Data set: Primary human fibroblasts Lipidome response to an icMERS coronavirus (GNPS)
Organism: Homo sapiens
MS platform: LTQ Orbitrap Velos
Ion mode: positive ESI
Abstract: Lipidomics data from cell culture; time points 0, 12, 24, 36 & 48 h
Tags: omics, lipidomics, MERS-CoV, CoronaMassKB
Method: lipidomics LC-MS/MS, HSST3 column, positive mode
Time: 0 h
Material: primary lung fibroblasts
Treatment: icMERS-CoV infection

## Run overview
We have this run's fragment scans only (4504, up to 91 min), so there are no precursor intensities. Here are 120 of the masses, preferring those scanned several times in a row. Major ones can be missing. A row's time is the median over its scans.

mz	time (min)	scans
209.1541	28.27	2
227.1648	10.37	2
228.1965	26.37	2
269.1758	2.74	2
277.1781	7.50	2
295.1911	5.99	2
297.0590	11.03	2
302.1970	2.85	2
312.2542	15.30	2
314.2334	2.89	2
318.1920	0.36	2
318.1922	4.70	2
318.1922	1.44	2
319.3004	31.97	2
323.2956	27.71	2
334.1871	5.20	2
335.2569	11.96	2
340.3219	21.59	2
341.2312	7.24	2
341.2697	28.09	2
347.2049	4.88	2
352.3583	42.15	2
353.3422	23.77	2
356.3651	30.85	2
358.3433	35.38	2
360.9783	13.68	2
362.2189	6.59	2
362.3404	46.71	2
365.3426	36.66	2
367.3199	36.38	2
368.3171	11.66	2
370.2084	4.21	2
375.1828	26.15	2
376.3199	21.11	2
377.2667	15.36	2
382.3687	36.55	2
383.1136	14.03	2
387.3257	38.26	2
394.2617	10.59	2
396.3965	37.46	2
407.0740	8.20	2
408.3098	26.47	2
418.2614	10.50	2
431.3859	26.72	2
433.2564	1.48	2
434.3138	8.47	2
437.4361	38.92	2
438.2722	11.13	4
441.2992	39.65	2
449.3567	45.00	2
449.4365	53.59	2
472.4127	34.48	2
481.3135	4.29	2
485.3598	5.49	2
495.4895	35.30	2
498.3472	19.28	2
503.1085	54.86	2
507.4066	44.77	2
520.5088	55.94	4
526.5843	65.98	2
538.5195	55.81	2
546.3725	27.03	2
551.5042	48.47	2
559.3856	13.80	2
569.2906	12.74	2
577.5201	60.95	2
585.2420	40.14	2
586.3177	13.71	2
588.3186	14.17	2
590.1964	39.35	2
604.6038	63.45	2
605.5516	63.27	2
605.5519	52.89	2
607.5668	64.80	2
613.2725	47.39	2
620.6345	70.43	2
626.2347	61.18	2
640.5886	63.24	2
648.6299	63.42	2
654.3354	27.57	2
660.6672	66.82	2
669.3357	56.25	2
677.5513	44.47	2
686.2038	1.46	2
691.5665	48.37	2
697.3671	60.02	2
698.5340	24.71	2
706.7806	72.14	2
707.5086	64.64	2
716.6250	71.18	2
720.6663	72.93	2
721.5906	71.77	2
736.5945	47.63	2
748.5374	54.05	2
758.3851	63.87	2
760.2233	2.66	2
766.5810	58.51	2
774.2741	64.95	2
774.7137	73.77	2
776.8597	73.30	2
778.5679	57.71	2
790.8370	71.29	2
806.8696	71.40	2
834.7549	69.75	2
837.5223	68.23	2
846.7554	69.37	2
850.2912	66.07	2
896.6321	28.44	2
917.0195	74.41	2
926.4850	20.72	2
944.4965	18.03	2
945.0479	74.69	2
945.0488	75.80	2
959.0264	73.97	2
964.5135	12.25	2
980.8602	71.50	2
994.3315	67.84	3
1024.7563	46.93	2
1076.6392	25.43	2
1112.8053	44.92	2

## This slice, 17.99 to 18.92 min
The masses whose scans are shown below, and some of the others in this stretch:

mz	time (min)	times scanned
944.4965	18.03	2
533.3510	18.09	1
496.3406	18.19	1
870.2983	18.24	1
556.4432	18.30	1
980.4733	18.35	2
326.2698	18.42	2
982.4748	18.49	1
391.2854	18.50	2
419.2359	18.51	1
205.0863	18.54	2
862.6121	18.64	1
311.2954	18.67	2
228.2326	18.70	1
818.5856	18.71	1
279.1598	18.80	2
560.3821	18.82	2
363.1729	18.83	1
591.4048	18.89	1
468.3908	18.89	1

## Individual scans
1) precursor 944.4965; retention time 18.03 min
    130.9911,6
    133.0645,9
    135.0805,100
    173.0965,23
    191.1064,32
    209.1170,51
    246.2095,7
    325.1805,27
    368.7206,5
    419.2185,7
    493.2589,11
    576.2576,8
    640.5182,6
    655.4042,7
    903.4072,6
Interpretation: C57H70NO11+; most likely C57H66O11 as [M+NH4]+. No structure assigned.
Assigned peaks: 133.0645 = C9H9O+ | 135.0805 = C9H11O+ | 173.0965 = C12H13O+ | 191.1064 = C12H15O2+ | 209.1170 = C12H17O3+ | 325.1805 = C21H25O3+ | 493.2589 = C30H37O6+
Chance of each structure for C57H66O11 [M+NH4]+: 0.16 CC(C)(c1ccc(OCC(O)CO)cc1)c1ccc(OCC(O)COc2ccc(C(C)(C)c3ccc(OCC(O)COc4ccc(C(C)(C)c5ccc(OCC6CO6)cc5)cc4)cc3)cc2)cc1 (in silico) | 0.84 other

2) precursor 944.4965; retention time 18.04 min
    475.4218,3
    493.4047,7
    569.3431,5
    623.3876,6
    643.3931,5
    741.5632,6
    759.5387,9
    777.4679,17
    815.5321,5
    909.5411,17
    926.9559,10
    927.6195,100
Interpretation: Tentative composition C57H70NO11+. A better scan would help confirm this. Much of the strong signal is not assigned to this ion.

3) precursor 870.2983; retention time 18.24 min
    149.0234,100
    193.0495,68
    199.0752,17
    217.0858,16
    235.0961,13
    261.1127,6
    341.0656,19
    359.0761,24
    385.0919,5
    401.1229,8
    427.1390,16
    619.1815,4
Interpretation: Tentative composition C46H48NO16+.
Assigned peaks: 149.0234 = C8H5O3+ | 193.0495 = C10H9O4+ | 199.0752 = C13H11O2+ | 217.0858 = C13H13O3+ | 235.0961 = C13H15O4+ | 261.1127 = C15H17O4+ | 341.0656 = C18H13O7+ | 359.0761 = C18H15O8+ | 385.0919 = C20H17O8+ | 401.1229 = C21H21O8+ | 427.1390 = C23H23O8+ | 619.1815 = C33H31O12+

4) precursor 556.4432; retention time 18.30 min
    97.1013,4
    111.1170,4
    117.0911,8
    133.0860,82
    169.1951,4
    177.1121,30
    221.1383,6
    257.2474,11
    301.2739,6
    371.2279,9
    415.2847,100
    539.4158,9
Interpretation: The ion is C28H62NO9+. Class: Organooxygen compounds.
Assigned peaks: 117.0911 = C6H13O2+ | 133.0860 = C6H13O3+ | 177.1121 = C8H17O4+ | 221.1383 = C10H21O5+ | 257.2474 = C16H33O2+ | 301.2739 = C18H37O3+ | 371.2279 = C16H35O9+ | 539.4158 = C28H59O9+ loss of NH3

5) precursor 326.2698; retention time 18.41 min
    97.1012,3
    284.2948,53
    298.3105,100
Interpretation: Tentative composition C19H36NO3+. A better scan would help confirm this. Much of the strong signal is not assigned to this ion.

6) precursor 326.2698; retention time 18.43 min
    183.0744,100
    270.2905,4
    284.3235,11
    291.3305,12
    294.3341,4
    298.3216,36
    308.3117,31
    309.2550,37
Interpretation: Tentative composition C19H36NO3+. A better scan would help confirm this. Much of the strong signal is not assigned to this ion.

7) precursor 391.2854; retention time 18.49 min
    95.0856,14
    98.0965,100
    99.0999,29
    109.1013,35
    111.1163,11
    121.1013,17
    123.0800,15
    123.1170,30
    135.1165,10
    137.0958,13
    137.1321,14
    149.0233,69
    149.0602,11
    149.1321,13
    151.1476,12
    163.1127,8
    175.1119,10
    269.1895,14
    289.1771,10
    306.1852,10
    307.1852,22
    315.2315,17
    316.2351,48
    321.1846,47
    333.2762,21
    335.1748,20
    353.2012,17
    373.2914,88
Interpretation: Tentative composition C24H39O4+. A better scan would help confirm this.

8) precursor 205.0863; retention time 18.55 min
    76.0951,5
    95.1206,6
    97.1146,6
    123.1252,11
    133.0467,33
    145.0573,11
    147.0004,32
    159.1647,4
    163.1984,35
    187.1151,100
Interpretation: The ion is C12H13O3+. A better scan would help confirm this. Much of the strong signal is not assigned to this ion.

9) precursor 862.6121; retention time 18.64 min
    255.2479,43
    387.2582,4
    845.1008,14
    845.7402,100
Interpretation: Tentative composition C42H88NO16+. A better scan would help confirm this. Much of the strong signal is not assigned to this ion.

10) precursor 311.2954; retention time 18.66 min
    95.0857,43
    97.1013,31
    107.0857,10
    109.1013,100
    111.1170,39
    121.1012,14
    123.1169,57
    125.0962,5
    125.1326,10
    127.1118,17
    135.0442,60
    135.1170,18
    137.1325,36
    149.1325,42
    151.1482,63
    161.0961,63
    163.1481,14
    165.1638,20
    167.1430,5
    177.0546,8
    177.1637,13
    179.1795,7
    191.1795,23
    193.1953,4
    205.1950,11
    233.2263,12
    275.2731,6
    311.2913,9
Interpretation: C20H39O2+; most likely C20H38O2 as [M+H]+. No structure assigned.
Assigned peaks: 95.0857 = C7H11+ | 97.1013 = C7H13+ | 107.0857 = C8H11+ | 109.1013 = C8H13+ | 111.1170 = C8H15+ | 121.1012 = C9H13+ | 123.1169 = C9H15+ | 125.0962 = C8H13O+ | 125.1326 = C9H17+ | 127.1118 = C8H15O+ | 135.1170 = C10H15+ | 137.1325 = C10H17+ | 149.1325 = C11H17+ | 151.1482 = C11H19+ | 163.1481 = C12H19+ | 165.1638 = C12H21+ | 167.1430 = C11H19O+ | 179.1795 = C13H23+ | 233.2263 = C17H29+ | 275.2731 = C20H35+ loss of 2 H2O | 311.2913 = C20H39O2+ precursor

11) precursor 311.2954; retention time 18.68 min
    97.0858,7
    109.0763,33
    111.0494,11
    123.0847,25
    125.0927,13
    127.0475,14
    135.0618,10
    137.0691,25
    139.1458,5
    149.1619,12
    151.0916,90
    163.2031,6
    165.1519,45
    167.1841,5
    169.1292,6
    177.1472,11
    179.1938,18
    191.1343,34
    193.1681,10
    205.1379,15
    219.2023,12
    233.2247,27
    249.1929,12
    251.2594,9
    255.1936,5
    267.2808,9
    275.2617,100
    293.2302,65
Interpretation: Tentative composition C20H39O2+. Much of the strong signal is not assigned to this ion.

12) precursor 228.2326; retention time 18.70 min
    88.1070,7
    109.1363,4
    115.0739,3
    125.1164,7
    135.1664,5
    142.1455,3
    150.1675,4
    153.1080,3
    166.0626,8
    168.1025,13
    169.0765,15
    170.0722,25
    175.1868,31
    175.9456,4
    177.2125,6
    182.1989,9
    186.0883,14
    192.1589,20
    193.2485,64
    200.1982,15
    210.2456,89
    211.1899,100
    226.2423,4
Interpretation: Tentative composition C14H30NO+. Much of the strong signal is not assigned to this ion.

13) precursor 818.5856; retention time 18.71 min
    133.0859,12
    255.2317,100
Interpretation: [M+NH4]+ of C40H80O15; a weak lead is CCCCCCCCCCCCCC(=O)OCCOCCOCCOCCOCCOCCOCCOCCOCCOCCOCCOCCOCCO or something close to it. Class: Fatty Acyls.
Assigned peaks: 133.0859 = C6H13O3+ | 255.2317 = C16H31O2+
Chance of each structure for C40H80O15 [M+NH4]+: 0.48 CCCCCCCCCCCCCC(=O)OCCOCCOCCOCCOCCOCCOCCOCCOCCOCCOCCOCCOCCO | 0.52 other

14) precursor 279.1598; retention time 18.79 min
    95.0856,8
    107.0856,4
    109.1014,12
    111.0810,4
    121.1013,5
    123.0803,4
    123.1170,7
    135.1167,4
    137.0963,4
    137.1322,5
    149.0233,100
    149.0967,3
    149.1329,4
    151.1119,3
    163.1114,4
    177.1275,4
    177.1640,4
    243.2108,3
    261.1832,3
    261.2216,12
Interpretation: C16H23O4+; most likely C16H22O4 as [M+H]+. No structure assigned. Class: Benzene and substituted derivatives.
Assigned peaks: 95.0856 = C7H11+ | 109.1014 = C8H13+ | 111.0810 = C7H11O+ | 121.1013 = C9H13+ | 123.1170 = C9H15+ | 135.1167 = C10H15+ | 137.0963 = C9H13O+ | 137.1322 = C10H17+ | 149.0233 = C8H5O3+ | 149.1329 = C11H17+ | 177.1640 = C13H21+
Chance of each structure for C16H22O4 [M+H]+: 0.20 Dibutyl phthalate, CCCCOC(=O)c1ccccc1C(=O)OCCCC | 0.11 Diisobutyl phthalate, CC(C)COC(=O)c1ccccc1C(=O)OCC(C)C | 0.06 MEHP, CCCCC(CC)COC(=O)c1ccccc1C(=O)O | 0.04 Octyl hydrogen phthalate, CCCCCCCCOC(=O)c1ccccc1C(=O)O | 0.59 other

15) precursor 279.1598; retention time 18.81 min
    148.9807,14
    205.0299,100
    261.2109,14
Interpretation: The ion is C16H23O4+. A better scan would help confirm this. Much of the strong signal is not assigned to this ion.

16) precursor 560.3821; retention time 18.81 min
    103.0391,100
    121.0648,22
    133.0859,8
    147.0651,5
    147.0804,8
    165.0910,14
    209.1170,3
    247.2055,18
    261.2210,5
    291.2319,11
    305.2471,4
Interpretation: [M+NH4]+ of C29H50O9; a weak lead is CCCCCCCCCc1ccc(OCCOCCOCCOCCOCCOCCOCC(=O)O)cc1 or something close to it.
Assigned peaks: 103.0391 = C4H7O3+ | 121.0648 = C8H9O+ | 133.0859 = C6H13O3+ | 147.0651 = C6H11O4+ | 147.0804 = C10H11O+ | 165.0910 = C10H13O2+ | 247.2055 = C17H27O+ | 261.2210 = C18H29O+ | 291.2319 = C19H31O2+
Chance of each structure for C29H50O9 [M+NH4]+: 0.13 CCCCCCCCCc1ccc(OCCOCCOCCOCCOCCOCCOCC(=O)O)cc1 | 0.06 CCC(C)CCC(CC)c1ccc(OCCOCCOCCOCCOCCOCCOCC(=O)O)cc1 | 0.81 other

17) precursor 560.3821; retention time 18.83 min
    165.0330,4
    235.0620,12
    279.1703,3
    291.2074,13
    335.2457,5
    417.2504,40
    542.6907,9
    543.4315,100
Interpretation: Tentative composition C29H54NO9+. A better scan would help confirm this. Much of the strong signal is not assigned to this ion.

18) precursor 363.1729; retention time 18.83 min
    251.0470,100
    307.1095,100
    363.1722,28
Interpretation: C20H28O4P+; most likely C20H27O4P as [M+H]+. No structure assigned. Class: Organic phosphoric acids and derivatives.
Assigned peaks: 251.0470 = C12H12O4P+ | 307.1095 = C16H20O4P+ loss of C4H8 | 363.1722 = C20H28O4P+ precursor
Chance of each structure for C20H27O4P [M+H]+: 0.28 bis(4-tert-butylphenyl) hydrogen phosphate, CC(C)(C)c1ccc(OP(=O)(O)Oc2ccc(C(C)(C)C)cc2)cc1 | 0.08 bis(2-tert-butylphenyl) hydrogen phosphate, CC(C)(C)c1ccccc1OP(=O)(O)Oc1ccccc1C(C)(C)C | 0.64 other

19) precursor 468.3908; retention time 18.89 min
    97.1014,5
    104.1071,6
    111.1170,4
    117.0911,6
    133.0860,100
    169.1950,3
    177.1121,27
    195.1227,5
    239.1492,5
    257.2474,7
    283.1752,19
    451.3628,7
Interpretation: [M+NH4]+ of C24H50O7; a weak lead is Hexaethylene glycol monododecyl ether, CCCCCCCCCCCCOCCOCCOCCOCCOCCOCCO or something close to it. Class: Organooxygen compounds.
Assigned peaks: 97.1014 = C7H13+ | 117.0911 = C6H13O2+ | 195.1227 = C8H19O5+ | 239.1492 = C10H23O6+ | 257.2474 = C16H33O2+ | 283.1752 = C12H27O7+ | 451.3628 = C24H51O7+ loss of NH3
Chance of each structure for C24H50O7 [M+NH4]+: 0.43 Hexaethylene glycol monododecyl ether, CCCCCCCCCCCCOCCOCCOCCOCCOCCOCCO | 0.57 other

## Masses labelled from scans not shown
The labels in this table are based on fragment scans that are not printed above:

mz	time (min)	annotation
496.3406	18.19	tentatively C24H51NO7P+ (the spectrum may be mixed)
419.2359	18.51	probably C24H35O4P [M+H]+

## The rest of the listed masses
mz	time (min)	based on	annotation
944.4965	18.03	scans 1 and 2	probably C57H66O11 [M+NH4]+
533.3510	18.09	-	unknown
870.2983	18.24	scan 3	tentatively C46H48NO16+
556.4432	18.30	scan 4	C28H62NO9+
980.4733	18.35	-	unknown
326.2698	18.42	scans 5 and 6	tentatively C19H36NO3+ (the spectrum may be mixed), in a PEG-type series, so probably a contaminant
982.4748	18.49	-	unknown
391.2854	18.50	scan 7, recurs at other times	tentatively C24H39O4+ (perhaps background, or a peak's tail)
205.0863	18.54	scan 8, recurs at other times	probably C12H13O3+ (the spectrum may be mixed) (perhaps background, or a peak's tail)
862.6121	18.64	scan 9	tentatively C42H88NO16+ (the spectrum may be mixed)
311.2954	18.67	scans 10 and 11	probably C20H38O2 [M+H]+
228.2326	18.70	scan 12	tentatively C14H30NO+ (the spectrum may be mixed)
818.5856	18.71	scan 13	tentatively CCCCCCCCCCCCCC(=O)OCCOCCOCCOCCOCCOCCOCCOCCOCCOCCOCCOCCOCCO or an isomer, C40H80O15 [M+NH4]+, usually a lab contaminant
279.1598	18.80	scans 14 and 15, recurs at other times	probably C16H22O4 [M+H]+ (perhaps background, or a peak's tail)
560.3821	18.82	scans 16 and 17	tentatively CCCCCCCCCc1ccc(OCCOCCOCCOCCOCCOCCOCC(=O)O)cc1 or an isomer, C29H50O9 [M+NH4]+, usually a lab contaminant
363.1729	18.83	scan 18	probably C20H27O4P [M+H]+
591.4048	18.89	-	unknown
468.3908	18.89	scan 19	tentatively Hexaethylene glycol monododecyl ether or an isomer, C24H50O7 [M+NH4]+, usually a lab contaminant